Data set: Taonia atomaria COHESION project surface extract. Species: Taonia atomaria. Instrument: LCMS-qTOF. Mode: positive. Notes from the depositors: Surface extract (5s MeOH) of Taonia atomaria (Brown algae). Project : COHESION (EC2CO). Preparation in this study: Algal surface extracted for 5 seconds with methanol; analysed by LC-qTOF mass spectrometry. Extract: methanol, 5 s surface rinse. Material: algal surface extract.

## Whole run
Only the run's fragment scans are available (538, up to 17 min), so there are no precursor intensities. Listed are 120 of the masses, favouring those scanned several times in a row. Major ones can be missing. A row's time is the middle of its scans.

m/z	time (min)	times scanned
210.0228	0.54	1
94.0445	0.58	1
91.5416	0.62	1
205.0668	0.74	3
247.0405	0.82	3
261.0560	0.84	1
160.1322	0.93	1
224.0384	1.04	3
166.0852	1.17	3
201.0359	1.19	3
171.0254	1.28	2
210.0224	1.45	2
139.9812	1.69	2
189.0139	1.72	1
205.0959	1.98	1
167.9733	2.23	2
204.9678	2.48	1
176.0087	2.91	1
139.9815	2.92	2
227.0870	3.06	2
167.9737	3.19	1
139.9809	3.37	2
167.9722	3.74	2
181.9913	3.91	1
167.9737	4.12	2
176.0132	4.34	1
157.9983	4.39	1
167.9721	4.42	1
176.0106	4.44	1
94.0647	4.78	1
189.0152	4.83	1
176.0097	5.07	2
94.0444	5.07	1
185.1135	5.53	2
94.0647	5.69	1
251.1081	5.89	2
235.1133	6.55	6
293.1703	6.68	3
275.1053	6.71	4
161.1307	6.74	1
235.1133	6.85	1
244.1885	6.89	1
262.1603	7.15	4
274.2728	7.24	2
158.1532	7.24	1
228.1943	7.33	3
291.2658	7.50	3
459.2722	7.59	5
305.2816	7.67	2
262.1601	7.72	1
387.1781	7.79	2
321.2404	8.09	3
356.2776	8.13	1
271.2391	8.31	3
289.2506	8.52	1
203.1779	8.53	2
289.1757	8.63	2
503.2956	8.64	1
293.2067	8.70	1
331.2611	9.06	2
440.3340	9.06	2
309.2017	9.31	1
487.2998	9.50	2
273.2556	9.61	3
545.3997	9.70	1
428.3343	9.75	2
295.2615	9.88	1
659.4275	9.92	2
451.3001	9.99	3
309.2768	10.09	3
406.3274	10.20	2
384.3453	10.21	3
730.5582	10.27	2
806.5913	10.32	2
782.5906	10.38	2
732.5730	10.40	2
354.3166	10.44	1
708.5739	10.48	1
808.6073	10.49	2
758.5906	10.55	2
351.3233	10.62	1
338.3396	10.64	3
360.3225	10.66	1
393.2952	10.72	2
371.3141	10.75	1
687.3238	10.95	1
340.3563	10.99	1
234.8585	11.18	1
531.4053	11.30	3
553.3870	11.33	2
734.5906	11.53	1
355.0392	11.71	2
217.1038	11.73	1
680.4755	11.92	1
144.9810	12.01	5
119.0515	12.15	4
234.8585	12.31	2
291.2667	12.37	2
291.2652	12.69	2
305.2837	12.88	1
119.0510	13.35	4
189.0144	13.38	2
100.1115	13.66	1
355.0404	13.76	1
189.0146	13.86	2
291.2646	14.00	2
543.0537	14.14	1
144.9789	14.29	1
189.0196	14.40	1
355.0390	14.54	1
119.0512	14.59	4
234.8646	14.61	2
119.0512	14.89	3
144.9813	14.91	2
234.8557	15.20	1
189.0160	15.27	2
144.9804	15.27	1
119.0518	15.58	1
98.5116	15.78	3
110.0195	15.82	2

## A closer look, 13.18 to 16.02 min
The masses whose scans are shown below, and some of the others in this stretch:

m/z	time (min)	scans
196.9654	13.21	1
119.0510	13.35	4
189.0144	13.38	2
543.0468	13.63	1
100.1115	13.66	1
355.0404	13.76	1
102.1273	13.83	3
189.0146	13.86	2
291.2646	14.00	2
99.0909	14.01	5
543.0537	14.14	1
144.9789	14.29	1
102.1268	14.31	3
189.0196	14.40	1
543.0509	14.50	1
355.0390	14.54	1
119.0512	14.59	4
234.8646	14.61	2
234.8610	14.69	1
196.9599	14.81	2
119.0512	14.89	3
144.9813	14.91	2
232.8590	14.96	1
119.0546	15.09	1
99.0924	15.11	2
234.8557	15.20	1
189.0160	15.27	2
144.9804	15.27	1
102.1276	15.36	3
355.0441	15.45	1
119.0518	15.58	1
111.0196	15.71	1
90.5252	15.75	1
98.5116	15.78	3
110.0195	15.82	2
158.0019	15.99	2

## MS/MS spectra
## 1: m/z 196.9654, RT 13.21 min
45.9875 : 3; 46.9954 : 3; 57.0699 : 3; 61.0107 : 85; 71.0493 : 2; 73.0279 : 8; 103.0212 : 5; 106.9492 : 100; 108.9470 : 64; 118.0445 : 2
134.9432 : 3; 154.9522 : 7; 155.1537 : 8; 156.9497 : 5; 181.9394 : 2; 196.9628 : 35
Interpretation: Formula: undetermined. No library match.

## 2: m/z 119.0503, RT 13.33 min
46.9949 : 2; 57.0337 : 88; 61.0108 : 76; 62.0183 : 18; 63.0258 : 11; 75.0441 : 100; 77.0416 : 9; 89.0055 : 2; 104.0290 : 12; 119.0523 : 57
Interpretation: Likely formula C5H10OS ([M+H]+, ion C5H11OS+). Estimated probability 0.86.
Peak formulas, by exact mass: m/z 119.0523 C5H11OS+ precursor; m/z 77.0416 C3H9S+ (loss of C2H2O); m/z 63.0258 C2H7S+ (loss of C3H4O); m/z 61.0108 C2H5S+ (loss of C3H6O); m/z 57.0337 C3H5O+ (loss of C2H6S)

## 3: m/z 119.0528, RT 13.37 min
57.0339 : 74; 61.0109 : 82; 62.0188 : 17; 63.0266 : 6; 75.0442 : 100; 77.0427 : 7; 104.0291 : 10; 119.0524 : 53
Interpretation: Likely formula C5H10OS ([M+H]+, ion C5H11OS+). Estimated probability 0.86.
Peak formulas, by exact mass: m/z 119.0524 C5H11OS+ precursor; m/z 77.0427 C3H9S+ (loss of C2H2O); m/z 63.0266 C2H7S+ (loss of C3H4O); m/z 61.0109 C2H5S+ (loss of C3H6O); m/z 57.0339 C3H5O+ (loss of C2H6S)

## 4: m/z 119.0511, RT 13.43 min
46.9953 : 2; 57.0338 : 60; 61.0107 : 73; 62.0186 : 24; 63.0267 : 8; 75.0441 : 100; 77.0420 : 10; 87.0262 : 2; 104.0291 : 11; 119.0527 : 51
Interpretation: Ion formula C5H11OS+; adduct and structure open. Estimated probability 0.98.
Peak formulas, by exact mass: m/z 119.0527 C5H11OS+ precursor; m/z 77.0420 C3H9S+ (loss of C2H2O); m/z 63.0267 C2H7S+ (loss of C3H4O); m/z 61.0107 C2H5S+ (loss of C3H6O); m/z 57.0338 C3H5O+ (loss of C2H6S)

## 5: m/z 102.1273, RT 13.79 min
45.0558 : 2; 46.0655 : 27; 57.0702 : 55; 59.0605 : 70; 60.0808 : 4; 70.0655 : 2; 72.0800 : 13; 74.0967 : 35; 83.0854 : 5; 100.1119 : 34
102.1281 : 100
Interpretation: Likely formula C6H15N ([M+H]+, ion C6H16N+). Estimated probability 0.99.
Peak formulas, by exact mass: m/z 102.1281 C6H16N+ precursor; m/z 74.0967 C4H12N+ (loss of C2H4); m/z 72.0800 C4H10N+ (loss of C2H6); m/z 60.0808 C3H10N+ (loss of C3H6); m/z 57.0702 C4H9+ (loss of C2H7N); m/z 46.0655 C2H8N+ (loss of C4H8)
Ranked candidates for C6H15N [M+H]+: N,N-dimethylbutylamine, CCCCN(C)C: 0.36; Triethylamine, CCN(CC)CC: 0.11; hexylamine, CCCCCCN: 0.04; other: 0.49

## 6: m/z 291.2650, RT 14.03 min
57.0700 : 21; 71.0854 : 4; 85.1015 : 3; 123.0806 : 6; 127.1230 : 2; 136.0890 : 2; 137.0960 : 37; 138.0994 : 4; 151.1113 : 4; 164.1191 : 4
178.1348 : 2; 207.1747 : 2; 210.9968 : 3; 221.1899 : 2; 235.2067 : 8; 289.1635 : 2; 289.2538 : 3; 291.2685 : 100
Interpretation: Ion formula probably C20H35O+. Estimated probability 0.79.
Peak formulas, by exact mass: m/z 291.2685 C20H35O+ precursor; m/z 235.2067 C16H27O+ (loss of C4H8); m/z 221.1899 C15H25O+ (loss of C5H10); m/z 207.1747 C14H23O+ (loss of C6H12); m/z 164.1191 C11H16O+•; m/z 151.1113 C10H15O+; m/z 137.0960 C9H13O+; m/z 123.0806 C8H11O+; m/z 85.1015 C6H13+; m/z 71.0854 C5H11+; m/z 57.0700 C4H9+

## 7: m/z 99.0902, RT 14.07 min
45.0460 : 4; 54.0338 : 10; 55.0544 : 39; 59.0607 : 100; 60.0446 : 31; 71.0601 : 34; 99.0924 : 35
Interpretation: Likely formula C5H10N2 ([M+H]+, ion C5H11N2+). Estimated probability 0.72.
Peak formulas, by exact mass: m/z 99.0924 C5H11N2+ precursor; m/z 71.0601 C3H7N2+ (loss of C2H4); m/z 59.0607 C2H7N2+ (loss of C3H4); m/z 55.0544 C4H7+ (loss of CH4N2); m/z 54.0338 C3H4N+ (loss of C2H7N)

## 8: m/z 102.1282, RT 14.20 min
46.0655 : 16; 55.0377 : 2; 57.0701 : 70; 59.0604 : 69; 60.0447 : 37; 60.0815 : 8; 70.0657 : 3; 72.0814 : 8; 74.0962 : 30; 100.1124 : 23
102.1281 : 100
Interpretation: Likely formula C6H15N ([M+H]+, ion C6H16N+). Estimated probability 0.91.
Peak formulas, by exact mass: m/z 102.1281 C6H16N+ precursor; m/z 74.0962 C4H12N+ (loss of C2H4); m/z 72.0814 C4H10N+ (loss of C2H6); m/z 60.0815 C3H10N+ (loss of C3H6); m/z 57.0701 C4H9+ (loss of C2H7N); m/z 46.0655 C2H8N+ (loss of C4H8)
Ranked candidates for C6H15N [M+H]+: N,N-dimethylbutylamine, CCCCN(C)C: 0.39; Triethylamine, CCN(CC)CC: 0.24; other: 0.37

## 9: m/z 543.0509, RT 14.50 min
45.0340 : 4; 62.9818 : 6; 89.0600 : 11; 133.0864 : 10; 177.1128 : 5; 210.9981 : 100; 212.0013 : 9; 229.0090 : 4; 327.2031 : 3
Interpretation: Small ions: 133.0864 C6H13O3+, 89.0600 C4H9O2+. Formula: undetermined. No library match.

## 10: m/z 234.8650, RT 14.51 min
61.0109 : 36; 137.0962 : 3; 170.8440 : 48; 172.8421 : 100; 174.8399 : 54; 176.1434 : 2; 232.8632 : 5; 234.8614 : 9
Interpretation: Likely inorganic or metal-containing ion. Estimated probability 0.80.

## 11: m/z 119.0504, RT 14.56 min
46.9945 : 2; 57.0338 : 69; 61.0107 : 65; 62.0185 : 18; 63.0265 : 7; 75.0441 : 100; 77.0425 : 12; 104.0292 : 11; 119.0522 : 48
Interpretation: Formula: undetermined. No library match.

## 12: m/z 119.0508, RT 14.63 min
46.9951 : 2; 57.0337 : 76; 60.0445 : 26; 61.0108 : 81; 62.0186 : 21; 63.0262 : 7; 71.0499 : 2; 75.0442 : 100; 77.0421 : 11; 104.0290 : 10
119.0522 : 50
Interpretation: Ion formula C5H11OS+; adduct and structure open. Estimated probability 0.98.
Peak formulas, by exact mass: m/z 119.0522 C5H11OS+ precursor; m/z 77.0421 C3H9S+ (loss of C2H2O); m/z 63.0262 C2H7S+ (loss of C3H4O); m/z 61.0108 C2H5S+ (loss of C3H6O); m/z 57.0337 C3H5O+ (loss of C2H6S)

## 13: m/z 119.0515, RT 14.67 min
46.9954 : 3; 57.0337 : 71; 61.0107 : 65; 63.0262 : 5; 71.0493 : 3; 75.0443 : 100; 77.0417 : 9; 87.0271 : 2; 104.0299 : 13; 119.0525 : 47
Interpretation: Ion formula C5H11OS+; adduct and structure open. Estimated probability 0.98.
Peak formulas, by exact mass: m/z 119.0525 C5H11OS+ precursor; m/z 77.0417 C3H9S+ (loss of C2H2O); m/z 63.0262 C2H7S+ (loss of C3H4O); m/z 61.0107 C2H5S+ (loss of C3H6O); m/z 57.0337 C3H5O+ (loss of C2H6S)

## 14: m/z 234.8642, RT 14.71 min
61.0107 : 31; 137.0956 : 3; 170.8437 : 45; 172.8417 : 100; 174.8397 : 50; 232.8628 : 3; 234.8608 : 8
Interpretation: Likely inorganic or metal-containing ion. Estimated probability 0.80.

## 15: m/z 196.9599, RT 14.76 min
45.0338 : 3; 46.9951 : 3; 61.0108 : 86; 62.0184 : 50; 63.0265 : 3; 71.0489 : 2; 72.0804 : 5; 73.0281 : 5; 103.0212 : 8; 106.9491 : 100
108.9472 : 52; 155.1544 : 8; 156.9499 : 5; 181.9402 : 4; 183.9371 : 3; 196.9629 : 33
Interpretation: Formula: undetermined. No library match.

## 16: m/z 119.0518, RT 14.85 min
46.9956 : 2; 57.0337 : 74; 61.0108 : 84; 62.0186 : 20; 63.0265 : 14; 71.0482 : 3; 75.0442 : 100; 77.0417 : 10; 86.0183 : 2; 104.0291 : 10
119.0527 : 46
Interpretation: Ion formula C5H11OS+; adduct and structure open. Estimated probability 0.98. Likely class: Organooxygen compounds.
Peak formulas, by exact mass: m/z 119.0527 C5H11OS+ precursor; m/z 77.0417 C3H9S+ (loss of C2H2O); m/z 63.0265 C2H7S+ (loss of C3H4O); m/z 61.0108 C2H5S+ (loss of C3H6O); m/z 57.0337 C3H5O+ (loss of C2H6S)

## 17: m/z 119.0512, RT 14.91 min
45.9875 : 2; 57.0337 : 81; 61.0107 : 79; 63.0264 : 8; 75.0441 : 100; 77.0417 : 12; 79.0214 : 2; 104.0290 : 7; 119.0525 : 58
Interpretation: Ion formula C5H11OS+; adduct and structure open. Estimated probability 0.98.
Peak formulas, by exact mass: m/z 119.0525 C5H11OS+ precursor; m/z 77.0417 C3H9S+ (loss of C2H2O); m/z 63.0264 C2H7S+ (loss of C3H4O); m/z 61.0107 C2H5S+ (loss of C3H6O); m/z 57.0337 C3H5O+ (loss of C2H6S)

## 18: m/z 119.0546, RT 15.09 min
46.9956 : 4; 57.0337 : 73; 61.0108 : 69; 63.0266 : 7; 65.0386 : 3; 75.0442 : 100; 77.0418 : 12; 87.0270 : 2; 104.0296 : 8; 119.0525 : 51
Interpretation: Likely formula C5H10OS ([M+H]+, ion C5H11OS+). Estimated probability 0.81.
Peak formulas, by exact mass: m/z 119.0525 C5H11OS+ precursor; m/z 77.0418 C3H9S+ (loss of C2H2O); m/z 63.0266 C2H7S+ (loss of C3H4O); m/z 61.0108 C2H5S+ (loss of C3H6O); m/z 57.0337 C3H5O+ (loss of C2H6S); m/z 46.9956 CH3S+ (loss of C4H8O)

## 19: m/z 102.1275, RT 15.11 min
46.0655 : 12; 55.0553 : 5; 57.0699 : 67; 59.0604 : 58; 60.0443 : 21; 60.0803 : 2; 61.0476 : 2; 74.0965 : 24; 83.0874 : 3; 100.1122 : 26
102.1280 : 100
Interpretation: Likely formula C6H15N ([M+H]+, ion C6H16N+).

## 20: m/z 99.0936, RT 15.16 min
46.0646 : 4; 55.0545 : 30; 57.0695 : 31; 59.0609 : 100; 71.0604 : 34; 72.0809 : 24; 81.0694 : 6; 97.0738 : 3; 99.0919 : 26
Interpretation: Small ions: 72.0809 C4H10N+, 71.0604 C3H7N2+, 59.0609 C2H7N2+, 55.0545 C4H7+. Formula: undetermined. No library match.

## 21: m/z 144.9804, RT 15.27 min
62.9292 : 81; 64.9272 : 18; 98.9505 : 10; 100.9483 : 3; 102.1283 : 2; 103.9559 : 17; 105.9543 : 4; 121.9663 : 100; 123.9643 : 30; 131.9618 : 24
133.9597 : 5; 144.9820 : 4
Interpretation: Likely inorganic or metal-containing ion. Estimated probability 0.80.

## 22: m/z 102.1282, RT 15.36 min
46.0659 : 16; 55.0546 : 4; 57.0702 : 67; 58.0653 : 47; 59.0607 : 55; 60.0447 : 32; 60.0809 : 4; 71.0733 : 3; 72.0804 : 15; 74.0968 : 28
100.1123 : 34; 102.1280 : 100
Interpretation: Likely formula C6H15N ([M+H]+, ion C6H16N+). Estimated probability 0.91.
Peak formulas, by exact mass: m/z 102.1280 C6H16N+ precursor; m/z 74.0968 C4H12N+ (loss of C2H4); m/z 72.0804 C4H10N+ (loss of C2H6); m/z 60.0809 C3H10N+ (loss of C3H6); m/z 58.0653 C3H8N+ (loss of C3H8); m/z 57.0702 C4H9+ (loss of C2H7N); m/z 55.0546 C4H7+; m/z 46.0659 C2H8N+ (loss of C4H8)
Ranked candidates for C6H15N [M+H]+: N,N-dimethylbutylamine, CCCCN(C)C: 0.39; Triethylamine, CCN(CC)CC: 0.24; other: 0.37

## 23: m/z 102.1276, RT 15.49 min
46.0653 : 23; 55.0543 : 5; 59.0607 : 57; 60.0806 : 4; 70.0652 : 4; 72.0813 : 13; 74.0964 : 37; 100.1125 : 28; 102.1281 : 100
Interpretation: Ion formula C6H16N+; adduct and structure open. A better scan would help confirm this.

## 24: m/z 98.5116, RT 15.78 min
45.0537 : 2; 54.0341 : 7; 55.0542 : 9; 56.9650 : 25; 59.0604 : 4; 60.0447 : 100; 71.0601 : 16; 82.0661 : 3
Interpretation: Formula: undetermined. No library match.

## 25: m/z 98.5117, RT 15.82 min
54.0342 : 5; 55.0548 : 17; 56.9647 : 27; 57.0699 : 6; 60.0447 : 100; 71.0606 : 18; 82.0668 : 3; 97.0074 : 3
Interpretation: Formula: undetermined. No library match.

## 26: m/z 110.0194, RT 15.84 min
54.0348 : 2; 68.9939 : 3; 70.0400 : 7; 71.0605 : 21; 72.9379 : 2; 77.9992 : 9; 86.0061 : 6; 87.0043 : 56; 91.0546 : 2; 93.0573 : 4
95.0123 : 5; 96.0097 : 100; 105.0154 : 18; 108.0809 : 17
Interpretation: Likely inorganic or metal-containing ion. A better scan would help confirm this. Estimated probability 0.90.

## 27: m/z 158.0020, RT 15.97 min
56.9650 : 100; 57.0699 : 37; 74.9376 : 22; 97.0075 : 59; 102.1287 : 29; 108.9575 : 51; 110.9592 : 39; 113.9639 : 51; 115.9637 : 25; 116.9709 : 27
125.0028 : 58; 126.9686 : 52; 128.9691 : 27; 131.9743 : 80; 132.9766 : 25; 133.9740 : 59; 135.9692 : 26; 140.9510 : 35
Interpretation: Likely inorganic or metal-containing ion. Estimated probability 0.80.

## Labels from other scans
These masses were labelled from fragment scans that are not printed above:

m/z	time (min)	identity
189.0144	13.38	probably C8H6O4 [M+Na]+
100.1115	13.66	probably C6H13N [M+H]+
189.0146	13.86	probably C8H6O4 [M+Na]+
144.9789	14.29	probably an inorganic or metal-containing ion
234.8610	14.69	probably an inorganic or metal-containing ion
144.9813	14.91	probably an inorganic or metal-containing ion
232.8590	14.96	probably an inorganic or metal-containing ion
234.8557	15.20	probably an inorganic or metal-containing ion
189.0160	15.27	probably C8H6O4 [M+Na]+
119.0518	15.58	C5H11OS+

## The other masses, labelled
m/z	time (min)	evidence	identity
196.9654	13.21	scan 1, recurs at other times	not assigned (perhaps background, or a peak's tail)
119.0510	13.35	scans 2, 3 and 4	probably C5H10OS [M+H]+
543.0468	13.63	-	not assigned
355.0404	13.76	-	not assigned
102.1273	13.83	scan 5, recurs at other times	probably C6H15N [M+H]+ (perhaps background, or a peak's tail)
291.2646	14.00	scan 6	tentatively C20H35O+
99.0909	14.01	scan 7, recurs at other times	probably C5H10N2 [M+H]+ (perhaps background, or a peak's tail)
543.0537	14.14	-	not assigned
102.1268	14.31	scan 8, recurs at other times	probably C6H15N [M+H]+ (perhaps background, or a peak's tail)
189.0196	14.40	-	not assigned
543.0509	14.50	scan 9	not assigned
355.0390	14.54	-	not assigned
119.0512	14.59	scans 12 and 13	C5H11OS+
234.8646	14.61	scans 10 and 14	probably an inorganic or metal-containing ion
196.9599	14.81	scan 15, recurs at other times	not assigned (perhaps background, or a peak's tail)
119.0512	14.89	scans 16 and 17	C5H11OS+
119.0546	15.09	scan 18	probably C5H10OS [M+H]+
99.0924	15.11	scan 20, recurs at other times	not assigned (perhaps background, or a peak's tail)
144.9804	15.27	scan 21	probably an inorganic or metal-containing ion
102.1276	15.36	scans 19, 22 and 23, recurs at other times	probably C6H15N [M+H]+ (perhaps background, or a peak's tail)
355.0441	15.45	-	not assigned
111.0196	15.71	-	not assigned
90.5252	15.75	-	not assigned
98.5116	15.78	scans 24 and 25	not assigned
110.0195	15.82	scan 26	probably an inorganic or metal-containing ion
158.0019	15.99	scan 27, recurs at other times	probably an inorganic or metal-containing ion (perhaps background, or a peak's tail)